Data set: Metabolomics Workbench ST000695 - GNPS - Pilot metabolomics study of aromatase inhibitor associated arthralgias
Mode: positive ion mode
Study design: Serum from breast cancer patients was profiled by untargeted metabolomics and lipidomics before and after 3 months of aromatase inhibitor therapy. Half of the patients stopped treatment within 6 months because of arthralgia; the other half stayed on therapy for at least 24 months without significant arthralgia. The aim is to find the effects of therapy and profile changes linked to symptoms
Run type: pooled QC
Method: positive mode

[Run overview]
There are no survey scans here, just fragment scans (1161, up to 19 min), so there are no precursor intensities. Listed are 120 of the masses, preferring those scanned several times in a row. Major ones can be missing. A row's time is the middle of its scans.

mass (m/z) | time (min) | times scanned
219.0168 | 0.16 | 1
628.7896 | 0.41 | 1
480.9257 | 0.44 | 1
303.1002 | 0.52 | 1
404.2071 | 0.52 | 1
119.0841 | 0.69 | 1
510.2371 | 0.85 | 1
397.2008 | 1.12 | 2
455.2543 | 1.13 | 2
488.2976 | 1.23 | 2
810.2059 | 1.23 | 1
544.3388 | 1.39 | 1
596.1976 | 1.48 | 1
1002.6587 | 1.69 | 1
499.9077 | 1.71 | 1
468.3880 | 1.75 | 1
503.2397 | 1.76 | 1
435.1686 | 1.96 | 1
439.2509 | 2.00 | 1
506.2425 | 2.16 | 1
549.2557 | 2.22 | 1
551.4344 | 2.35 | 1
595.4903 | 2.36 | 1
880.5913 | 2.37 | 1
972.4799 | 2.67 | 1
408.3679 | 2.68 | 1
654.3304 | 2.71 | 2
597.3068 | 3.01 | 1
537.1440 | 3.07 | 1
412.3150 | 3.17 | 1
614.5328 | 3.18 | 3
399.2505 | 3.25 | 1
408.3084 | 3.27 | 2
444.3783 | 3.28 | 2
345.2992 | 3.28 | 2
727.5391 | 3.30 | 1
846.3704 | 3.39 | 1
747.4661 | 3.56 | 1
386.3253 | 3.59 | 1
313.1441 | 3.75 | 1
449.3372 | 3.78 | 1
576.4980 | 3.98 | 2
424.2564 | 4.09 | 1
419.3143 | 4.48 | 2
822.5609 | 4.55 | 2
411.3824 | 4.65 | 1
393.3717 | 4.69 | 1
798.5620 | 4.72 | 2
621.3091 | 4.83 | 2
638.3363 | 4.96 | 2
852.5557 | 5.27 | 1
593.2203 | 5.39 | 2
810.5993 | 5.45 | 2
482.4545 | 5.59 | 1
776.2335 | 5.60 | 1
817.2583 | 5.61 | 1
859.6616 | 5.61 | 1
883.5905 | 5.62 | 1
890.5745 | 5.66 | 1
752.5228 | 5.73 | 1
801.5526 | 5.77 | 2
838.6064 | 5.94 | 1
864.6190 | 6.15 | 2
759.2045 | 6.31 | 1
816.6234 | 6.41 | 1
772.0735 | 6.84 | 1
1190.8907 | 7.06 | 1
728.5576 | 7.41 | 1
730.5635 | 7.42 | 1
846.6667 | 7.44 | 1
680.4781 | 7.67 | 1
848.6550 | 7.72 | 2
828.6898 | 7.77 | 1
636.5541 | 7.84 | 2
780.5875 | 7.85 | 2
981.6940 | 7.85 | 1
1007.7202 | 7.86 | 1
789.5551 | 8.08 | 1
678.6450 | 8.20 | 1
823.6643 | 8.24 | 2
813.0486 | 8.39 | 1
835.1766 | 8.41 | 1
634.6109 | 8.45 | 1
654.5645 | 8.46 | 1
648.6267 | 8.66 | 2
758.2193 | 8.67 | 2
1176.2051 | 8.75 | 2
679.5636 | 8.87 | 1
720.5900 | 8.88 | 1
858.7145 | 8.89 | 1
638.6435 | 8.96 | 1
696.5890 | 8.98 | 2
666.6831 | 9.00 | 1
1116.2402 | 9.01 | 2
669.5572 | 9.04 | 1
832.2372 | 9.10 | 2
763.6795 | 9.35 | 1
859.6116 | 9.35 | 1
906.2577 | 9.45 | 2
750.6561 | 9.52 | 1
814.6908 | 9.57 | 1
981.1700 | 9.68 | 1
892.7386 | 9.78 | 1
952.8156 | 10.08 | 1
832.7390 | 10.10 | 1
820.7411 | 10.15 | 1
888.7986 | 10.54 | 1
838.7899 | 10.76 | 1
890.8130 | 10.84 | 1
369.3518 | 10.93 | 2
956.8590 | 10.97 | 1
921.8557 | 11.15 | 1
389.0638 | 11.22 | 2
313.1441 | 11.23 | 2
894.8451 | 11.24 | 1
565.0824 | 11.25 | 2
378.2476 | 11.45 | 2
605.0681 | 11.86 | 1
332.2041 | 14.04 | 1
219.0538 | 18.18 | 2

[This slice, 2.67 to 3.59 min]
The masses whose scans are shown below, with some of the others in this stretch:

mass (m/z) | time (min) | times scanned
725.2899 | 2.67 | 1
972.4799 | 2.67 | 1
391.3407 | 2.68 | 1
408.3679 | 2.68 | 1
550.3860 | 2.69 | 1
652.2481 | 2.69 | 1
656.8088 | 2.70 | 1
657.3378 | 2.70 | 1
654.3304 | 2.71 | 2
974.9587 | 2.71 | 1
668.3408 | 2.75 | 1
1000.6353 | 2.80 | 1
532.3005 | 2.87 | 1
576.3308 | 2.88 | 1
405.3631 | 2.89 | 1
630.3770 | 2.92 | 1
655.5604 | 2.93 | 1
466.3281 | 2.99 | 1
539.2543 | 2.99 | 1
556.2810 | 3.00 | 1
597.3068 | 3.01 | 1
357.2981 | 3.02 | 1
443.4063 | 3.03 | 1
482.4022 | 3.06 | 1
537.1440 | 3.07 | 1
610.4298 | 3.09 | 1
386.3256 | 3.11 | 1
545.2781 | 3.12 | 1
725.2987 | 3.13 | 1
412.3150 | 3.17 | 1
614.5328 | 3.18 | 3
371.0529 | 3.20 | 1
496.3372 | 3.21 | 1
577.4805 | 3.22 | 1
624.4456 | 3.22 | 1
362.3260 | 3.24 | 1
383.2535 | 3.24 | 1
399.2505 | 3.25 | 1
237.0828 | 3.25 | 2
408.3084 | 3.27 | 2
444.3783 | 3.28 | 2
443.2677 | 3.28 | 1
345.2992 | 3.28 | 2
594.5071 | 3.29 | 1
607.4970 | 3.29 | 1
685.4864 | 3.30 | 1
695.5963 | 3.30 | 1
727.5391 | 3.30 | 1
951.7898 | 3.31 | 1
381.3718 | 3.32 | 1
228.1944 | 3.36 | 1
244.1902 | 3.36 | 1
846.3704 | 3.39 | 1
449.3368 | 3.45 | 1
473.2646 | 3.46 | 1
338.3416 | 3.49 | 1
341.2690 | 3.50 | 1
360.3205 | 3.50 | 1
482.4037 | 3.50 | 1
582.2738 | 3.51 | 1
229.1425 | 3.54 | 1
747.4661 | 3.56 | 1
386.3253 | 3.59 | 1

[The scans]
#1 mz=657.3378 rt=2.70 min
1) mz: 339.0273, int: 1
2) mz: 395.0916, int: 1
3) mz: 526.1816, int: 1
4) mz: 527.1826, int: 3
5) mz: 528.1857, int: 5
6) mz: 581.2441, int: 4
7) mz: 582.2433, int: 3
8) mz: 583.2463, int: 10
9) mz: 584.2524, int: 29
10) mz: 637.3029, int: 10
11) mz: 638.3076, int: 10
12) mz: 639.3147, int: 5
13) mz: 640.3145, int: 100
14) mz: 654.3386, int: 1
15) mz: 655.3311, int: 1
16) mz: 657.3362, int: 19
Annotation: Precursor loses NH3 to 640.3145. No formula scored well. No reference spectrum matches.

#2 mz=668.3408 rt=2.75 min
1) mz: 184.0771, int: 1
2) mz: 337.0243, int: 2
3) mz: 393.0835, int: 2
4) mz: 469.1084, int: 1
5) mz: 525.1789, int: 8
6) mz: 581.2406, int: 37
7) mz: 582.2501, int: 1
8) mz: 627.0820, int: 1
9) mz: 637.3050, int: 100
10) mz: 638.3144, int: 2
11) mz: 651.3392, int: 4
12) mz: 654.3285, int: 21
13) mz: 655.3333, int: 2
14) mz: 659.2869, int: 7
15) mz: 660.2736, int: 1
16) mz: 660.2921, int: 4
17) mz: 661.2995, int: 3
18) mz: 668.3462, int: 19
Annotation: Ranked ion formulas (unconfirmed): C37H50NO10+, score 0.17. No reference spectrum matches.

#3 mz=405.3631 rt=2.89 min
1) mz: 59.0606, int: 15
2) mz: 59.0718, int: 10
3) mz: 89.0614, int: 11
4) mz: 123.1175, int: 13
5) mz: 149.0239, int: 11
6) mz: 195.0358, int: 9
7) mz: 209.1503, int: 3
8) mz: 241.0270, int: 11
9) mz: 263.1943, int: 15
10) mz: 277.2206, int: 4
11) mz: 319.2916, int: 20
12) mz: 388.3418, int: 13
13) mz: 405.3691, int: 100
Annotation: Low-mass fragments fit 123.1175 C9H15+, 59.0606 C2H7N2+. No formula scored well. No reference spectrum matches.

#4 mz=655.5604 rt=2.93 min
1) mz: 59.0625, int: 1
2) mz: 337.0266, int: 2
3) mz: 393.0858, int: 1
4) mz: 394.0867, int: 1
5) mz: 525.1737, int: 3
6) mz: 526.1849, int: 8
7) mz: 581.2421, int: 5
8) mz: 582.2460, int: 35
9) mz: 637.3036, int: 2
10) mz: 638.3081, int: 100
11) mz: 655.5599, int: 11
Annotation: Composition C38H75N2O6+; not identified further. This ion alone may not settle the call. Much of the strong signal is not assigned to this ion.

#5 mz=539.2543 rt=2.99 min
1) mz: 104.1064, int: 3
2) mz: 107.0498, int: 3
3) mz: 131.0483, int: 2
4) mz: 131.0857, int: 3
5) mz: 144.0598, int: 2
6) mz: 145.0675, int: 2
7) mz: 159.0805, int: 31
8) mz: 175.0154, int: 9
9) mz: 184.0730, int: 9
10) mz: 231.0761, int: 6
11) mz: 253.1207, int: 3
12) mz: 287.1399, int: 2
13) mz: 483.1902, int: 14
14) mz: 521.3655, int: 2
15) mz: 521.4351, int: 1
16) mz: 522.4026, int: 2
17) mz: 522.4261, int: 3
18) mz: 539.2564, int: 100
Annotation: Low-mass fragments fit 131.0857 C10H11+, 107.0498 C7H7O+, 104.1064 C5H14NO+. No formula scored well. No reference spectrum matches.

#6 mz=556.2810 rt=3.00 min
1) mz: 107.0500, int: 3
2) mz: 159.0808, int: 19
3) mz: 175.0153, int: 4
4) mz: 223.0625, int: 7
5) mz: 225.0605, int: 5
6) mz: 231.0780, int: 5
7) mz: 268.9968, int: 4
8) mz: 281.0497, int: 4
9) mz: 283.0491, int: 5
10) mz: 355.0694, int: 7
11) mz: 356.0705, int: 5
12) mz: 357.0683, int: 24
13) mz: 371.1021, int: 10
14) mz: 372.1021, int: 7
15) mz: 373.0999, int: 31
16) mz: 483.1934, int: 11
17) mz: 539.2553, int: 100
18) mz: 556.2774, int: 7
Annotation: Precursor loses NH3 to 539.2553. Ranked ion formulas (unconfirmed): C30H42N3O5S+, score 0.20. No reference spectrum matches.

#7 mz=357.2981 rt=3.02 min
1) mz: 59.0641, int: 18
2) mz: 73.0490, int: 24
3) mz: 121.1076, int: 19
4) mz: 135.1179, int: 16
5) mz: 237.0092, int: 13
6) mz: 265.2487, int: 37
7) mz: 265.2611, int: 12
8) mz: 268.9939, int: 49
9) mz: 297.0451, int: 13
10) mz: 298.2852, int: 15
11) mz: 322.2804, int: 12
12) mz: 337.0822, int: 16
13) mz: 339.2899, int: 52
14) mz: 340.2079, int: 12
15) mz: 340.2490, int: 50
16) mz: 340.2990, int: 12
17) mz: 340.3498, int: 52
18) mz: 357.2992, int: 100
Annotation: Tentative composition C21H41O4+.

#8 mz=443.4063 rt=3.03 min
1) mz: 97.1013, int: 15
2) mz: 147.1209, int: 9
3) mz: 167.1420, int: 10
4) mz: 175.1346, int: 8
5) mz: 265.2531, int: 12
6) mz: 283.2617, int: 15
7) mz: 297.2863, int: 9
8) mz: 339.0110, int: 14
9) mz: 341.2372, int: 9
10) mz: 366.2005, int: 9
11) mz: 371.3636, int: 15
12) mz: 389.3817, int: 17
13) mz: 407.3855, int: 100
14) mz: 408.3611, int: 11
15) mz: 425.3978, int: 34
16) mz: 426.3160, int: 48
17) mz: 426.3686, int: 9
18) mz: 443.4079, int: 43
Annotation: Composition C27H55O4+; not identified further. This scan alone may not settle the call.

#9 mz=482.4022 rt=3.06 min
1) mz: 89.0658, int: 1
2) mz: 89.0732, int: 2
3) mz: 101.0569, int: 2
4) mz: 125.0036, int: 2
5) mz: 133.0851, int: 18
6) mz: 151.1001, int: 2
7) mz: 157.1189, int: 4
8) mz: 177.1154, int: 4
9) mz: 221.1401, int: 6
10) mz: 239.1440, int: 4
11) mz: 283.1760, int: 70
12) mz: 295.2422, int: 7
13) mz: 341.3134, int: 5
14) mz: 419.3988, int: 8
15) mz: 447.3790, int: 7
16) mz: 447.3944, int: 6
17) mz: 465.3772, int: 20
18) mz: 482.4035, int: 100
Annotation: C25H56NO7+; most likely C25H52O7 as [M+NH4]+. No structure assigned. (p = 0.90).
Ranked candidates for C25H52O7 [M+NH4]+:
- CCCCCCCCCCCCCOCCOCCOCCOCCOCCOCCO, p=0.22
- CCCCCCCCCCCC(C)OCCOCCOCCOCCOCCOCCO (in silico), p=0.10
- other, p=0.68
Peak assignments:
- 482.4035 = C25H56NO7+ (precursor)
- 465.3772 = C25H53O7+
- 283.1760 = C12H27O7+

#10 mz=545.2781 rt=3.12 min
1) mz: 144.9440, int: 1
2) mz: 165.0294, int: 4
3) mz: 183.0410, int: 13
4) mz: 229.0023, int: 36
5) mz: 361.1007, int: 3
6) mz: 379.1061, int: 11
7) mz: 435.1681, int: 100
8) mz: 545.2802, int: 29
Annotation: No formula scored well. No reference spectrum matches.

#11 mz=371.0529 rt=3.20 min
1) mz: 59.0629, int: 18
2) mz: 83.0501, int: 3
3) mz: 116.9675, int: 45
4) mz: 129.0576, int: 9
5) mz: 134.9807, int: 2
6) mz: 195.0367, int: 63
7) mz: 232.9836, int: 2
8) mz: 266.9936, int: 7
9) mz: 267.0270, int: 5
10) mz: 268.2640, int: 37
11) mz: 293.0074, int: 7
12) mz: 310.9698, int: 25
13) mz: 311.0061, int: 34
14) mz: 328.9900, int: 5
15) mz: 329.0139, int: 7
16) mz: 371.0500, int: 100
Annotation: Likely metal adduct ion. This scan alone may not settle the call. (p = 0.75)

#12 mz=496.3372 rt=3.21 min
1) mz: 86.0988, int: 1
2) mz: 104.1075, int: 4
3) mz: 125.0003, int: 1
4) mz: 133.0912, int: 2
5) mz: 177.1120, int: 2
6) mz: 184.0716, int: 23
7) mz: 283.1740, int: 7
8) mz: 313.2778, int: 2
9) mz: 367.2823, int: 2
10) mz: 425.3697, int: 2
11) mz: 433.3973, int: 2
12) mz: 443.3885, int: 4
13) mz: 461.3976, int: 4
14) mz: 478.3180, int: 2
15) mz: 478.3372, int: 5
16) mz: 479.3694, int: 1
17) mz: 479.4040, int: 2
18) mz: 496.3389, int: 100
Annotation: Composition C24H51NO7P+; not identified further. This scan alone may not settle the call.

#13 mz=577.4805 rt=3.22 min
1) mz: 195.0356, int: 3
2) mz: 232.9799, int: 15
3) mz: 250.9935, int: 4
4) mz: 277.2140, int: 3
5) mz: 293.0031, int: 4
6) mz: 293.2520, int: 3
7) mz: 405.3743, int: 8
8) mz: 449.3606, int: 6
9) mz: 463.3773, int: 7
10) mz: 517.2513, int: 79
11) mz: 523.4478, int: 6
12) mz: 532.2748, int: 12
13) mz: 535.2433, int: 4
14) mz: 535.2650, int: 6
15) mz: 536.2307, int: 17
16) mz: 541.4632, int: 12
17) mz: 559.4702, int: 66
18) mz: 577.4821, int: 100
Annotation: Tentative composition C36H65O5+. This ion alone may not settle the call.

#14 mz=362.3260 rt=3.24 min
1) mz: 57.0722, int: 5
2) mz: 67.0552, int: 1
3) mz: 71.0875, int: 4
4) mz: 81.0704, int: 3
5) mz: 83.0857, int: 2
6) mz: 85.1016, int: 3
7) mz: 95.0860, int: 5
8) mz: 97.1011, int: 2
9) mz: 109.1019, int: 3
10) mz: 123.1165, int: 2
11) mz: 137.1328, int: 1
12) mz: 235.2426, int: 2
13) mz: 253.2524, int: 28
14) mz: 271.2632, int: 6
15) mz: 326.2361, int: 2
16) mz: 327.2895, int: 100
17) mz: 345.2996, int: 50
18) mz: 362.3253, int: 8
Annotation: Probably MG 17:0, C20H40O4, as [M+NH4]+. (p = 0.83).
Peak assignments:
- 362.3253 = C20H44NO4+ (precursor)
- 345.2996 = C20H41O4+
- 327.2895 = C20H39O3+
- 271.2632 = C17H35O2+
- 253.2524 = C17H33O+
- 95.0860 = C7H11+

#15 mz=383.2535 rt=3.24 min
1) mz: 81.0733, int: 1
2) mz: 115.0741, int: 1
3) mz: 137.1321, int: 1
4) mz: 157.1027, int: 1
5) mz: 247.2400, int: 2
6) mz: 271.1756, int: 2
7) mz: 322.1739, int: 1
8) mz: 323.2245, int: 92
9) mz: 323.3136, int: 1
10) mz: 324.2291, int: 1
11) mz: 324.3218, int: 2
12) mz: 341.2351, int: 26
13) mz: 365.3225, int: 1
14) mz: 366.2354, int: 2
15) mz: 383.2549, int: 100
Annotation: Appears at about the same time as scan 14, and together they fit one molecule, C20H40O4, as [M+NH4]+ there and [M+K]+ here. The ion is then C20H40KO4+.

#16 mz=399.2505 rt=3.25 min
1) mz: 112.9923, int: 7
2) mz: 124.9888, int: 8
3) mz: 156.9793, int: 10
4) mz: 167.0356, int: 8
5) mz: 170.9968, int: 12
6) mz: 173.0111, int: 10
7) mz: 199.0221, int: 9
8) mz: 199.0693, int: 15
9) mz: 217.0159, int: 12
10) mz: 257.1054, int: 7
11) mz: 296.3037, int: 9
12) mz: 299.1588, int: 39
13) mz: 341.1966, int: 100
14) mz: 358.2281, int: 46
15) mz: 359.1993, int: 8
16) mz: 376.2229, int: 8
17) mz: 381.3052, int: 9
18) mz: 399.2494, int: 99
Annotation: Tentative composition C18H40O7P+. This scan alone may not settle the call. Much of the strong signal is not assigned to this ion.

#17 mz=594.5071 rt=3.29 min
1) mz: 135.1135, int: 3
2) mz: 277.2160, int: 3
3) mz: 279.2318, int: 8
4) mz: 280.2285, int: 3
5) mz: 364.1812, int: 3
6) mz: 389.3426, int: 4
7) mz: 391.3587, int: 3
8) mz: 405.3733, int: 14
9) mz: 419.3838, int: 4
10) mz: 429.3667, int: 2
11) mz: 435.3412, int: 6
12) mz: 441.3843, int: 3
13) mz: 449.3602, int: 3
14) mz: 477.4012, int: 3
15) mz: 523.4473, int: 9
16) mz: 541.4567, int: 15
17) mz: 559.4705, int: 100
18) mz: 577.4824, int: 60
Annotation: C36H68NO5+; most likely C36H64O5 as [M+NH4]+. No structure assigned. (p = 0.86).
Peak assignments:
- 577.4824 = C36H65O5+
- 559.4705 = C36H63O4+
- 405.3733 = C27H49O2+
- 279.2318 = C18H31O2+

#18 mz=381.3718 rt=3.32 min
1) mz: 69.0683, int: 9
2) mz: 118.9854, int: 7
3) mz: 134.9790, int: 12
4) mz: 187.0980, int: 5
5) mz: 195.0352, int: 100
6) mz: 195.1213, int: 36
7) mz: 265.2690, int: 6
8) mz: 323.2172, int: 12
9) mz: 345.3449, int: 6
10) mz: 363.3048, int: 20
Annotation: Tentative composition C25H49O2+. This scan alone may not settle the call.

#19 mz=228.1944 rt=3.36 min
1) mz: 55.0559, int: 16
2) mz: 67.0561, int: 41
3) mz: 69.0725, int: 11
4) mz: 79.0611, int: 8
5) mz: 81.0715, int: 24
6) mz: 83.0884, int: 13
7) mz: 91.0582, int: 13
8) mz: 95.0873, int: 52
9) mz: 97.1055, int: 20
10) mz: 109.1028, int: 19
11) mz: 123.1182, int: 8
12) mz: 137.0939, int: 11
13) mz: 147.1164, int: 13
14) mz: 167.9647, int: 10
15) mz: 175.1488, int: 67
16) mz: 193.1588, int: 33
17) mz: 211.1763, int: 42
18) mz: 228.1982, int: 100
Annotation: Precursor loses H2O + NH3 to 193.1588. No formula scored well. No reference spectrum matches.

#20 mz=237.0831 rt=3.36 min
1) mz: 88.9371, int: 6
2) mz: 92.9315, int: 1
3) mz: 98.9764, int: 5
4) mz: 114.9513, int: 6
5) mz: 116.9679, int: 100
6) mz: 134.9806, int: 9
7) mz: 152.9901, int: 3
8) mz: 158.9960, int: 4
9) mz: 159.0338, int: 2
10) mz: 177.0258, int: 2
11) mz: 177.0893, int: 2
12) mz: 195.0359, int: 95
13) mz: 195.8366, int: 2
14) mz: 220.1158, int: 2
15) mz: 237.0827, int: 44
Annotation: Likely inorganic or metal-containing ion. (p = 0.93)

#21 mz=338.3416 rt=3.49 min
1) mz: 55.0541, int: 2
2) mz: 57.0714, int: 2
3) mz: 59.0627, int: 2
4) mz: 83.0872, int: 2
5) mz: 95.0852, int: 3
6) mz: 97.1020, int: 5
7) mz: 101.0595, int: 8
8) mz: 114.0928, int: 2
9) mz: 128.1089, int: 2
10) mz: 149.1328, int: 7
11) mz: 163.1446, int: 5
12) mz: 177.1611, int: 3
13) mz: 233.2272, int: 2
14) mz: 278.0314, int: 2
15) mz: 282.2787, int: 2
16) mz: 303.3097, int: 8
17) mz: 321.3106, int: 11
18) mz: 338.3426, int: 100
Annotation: Composition C22H44NO+; not identified further.

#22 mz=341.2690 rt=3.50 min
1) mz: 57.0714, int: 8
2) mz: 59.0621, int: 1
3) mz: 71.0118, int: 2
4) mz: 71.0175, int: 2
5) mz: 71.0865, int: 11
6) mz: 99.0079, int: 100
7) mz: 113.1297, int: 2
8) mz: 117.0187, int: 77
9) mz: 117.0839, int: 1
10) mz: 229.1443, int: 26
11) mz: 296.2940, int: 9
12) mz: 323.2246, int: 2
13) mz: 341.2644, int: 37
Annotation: Likely Bis(2-ethylhexyl), CCCCC(CC)COC(=O)C=CC(=O)OCC(CC)CCCC (C20H36O4, [M+H]+). (p = 0.80). Class: Fatty Acyls.
Ranked candidates for C20H36O4 [M+H]+:
- Bis(2-ethylhexyl), CCCCC(CC)COC(=O)C=CC(=O)OCC(CC)CCCC, p=0.80
- other, p=0.20
Peak assignments:
- 229.1443 = C12H21O4+ (piece *OC(=O)C=CC(=O)OCC(CC)CCCC)
- 117.0187 = C4H5O4+
- 99.0079 = C4H3O3+
- 71.0865 = C5H11+

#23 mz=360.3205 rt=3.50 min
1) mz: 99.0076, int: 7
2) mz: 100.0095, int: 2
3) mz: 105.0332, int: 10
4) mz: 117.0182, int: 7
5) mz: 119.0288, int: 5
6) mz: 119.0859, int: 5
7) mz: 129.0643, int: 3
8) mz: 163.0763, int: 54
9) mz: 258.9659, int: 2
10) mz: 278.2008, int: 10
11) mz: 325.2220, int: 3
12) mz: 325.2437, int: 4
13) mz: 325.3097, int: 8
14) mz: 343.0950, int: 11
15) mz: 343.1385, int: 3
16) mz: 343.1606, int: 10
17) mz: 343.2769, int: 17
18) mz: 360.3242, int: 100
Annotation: Composition C22H43NNaO+; not identified further. This ion alone may not settle the call.

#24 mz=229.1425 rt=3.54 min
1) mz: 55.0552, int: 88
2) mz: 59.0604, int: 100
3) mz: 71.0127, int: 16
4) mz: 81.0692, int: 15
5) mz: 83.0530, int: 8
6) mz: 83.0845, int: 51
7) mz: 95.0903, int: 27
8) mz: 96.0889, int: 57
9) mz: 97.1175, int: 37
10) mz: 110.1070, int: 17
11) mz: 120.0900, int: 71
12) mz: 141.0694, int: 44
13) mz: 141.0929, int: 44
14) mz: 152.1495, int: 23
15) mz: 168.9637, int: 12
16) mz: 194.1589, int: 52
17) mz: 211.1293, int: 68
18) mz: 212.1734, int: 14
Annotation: Tentative composition C12H21O4+. May be an in-source fragment.

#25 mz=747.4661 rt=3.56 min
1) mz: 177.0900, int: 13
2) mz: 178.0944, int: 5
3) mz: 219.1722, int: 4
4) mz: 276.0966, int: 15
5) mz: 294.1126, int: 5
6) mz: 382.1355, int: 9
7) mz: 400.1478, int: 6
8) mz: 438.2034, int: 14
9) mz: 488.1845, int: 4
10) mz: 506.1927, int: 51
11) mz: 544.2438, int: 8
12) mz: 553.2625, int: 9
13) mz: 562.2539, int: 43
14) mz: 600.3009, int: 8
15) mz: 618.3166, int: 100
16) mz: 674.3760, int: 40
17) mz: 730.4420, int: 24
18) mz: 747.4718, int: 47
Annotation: Precursor loses NH3 to 730.4420. Ranked ion formulas (unconfirmed): C43H63N4O7+, score 0.10. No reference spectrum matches.

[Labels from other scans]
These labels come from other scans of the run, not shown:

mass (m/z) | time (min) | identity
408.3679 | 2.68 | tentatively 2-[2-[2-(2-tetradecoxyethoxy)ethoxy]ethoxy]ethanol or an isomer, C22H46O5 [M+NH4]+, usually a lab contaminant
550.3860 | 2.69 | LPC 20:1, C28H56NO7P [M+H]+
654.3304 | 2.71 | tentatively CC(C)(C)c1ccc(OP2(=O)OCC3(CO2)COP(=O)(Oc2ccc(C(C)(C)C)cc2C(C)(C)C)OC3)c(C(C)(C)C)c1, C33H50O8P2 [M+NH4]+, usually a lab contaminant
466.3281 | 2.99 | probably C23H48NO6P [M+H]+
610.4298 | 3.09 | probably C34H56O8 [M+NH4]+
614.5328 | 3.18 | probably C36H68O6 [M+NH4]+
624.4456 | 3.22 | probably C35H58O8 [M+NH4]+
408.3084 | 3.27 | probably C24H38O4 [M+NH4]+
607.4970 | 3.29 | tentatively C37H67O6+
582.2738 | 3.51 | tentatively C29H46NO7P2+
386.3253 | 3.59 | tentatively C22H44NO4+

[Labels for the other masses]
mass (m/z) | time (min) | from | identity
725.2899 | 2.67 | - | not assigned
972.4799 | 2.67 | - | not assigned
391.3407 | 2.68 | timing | probably [M+H]+ of the molecule that gives 408.3679 (C22H46O5), usually a lab contaminant
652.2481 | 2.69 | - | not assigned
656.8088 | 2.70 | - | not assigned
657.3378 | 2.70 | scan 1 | not assigned
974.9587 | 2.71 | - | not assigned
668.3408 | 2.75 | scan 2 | not assigned
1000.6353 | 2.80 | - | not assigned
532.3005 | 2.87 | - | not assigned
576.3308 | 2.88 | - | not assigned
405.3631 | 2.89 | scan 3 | not assigned
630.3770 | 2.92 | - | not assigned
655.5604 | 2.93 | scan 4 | probably C38H75N2O6+ (the spectrum may be mixed)
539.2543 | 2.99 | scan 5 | not assigned
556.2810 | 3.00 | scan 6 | not assigned
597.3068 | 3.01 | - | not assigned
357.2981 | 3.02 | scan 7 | tentatively C21H41O4+
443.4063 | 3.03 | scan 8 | probably C27H55O4+
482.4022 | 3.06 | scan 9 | probably C25H52O7 [M+NH4]+
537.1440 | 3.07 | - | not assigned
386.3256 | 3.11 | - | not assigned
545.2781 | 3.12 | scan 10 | not assigned
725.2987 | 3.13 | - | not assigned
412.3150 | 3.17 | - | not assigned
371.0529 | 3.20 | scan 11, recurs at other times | probably a metal adduct ion (perhaps background, or a peak's tail)
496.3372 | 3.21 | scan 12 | probably C24H51NO7P+
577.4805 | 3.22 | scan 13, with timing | probably [M+H]+ of the molecule that gives 594.5071 (C36H64O5)
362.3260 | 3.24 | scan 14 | likely MG 17:0, C20H40O4 [M+NH4]+
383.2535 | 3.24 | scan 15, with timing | probably [M+K]+ of the molecule that gives 362.3260 (likely MG 17:0)
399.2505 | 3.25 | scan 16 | tentatively C18H40O7P+ (the spectrum may be mixed)
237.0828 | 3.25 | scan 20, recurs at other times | probably an inorganic or metal-containing ion (perhaps background, or a peak's tail)
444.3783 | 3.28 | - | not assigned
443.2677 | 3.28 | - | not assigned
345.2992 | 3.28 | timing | probably [M+H]+ of the molecule that gives 362.3260 (likely MG 17:0)
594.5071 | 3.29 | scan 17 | probably C36H64O5 [M+NH4]+
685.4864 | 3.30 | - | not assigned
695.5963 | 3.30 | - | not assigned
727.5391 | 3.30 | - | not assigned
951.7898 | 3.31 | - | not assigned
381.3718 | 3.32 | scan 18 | tentatively C25H49O2+
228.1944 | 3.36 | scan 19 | not assigned
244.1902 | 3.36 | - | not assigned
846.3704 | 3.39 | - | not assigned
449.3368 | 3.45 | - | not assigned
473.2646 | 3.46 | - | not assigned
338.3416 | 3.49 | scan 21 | probably C22H44NO+
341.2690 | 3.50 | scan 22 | likely Bis(2-ethylhexyl), C20H36O4 [M+H]+, usually a lab contaminant
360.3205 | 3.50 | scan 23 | probably C22H43NNaO+
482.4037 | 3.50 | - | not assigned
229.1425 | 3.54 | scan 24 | tentatively C12H21O4+
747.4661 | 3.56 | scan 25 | not assigned

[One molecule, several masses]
- At 2.68 min, 2 masses probably come from one molecule, tentatively 2-[2-[2-(2-tetradecoxyethoxy)ethoxy]ethoxy]ethanol or an isomer (C22H46O5), usually a lab contaminant: 408.3679 [M+NH4]+ and 391.3407 [M+H]+.
- At 3.24 min, 3 masses probably come from one molecule, likely MG 17:0 (C20H40O4): 362.3260 [M+NH4]+, 345.2992 [M+H]+ and 383.2535 [M+K]+.
- At 3.29 min, 2 masses probably come from one molecule, C36H64O5: 594.5071 [M+NH4]+ and 577.4805 [M+H]+.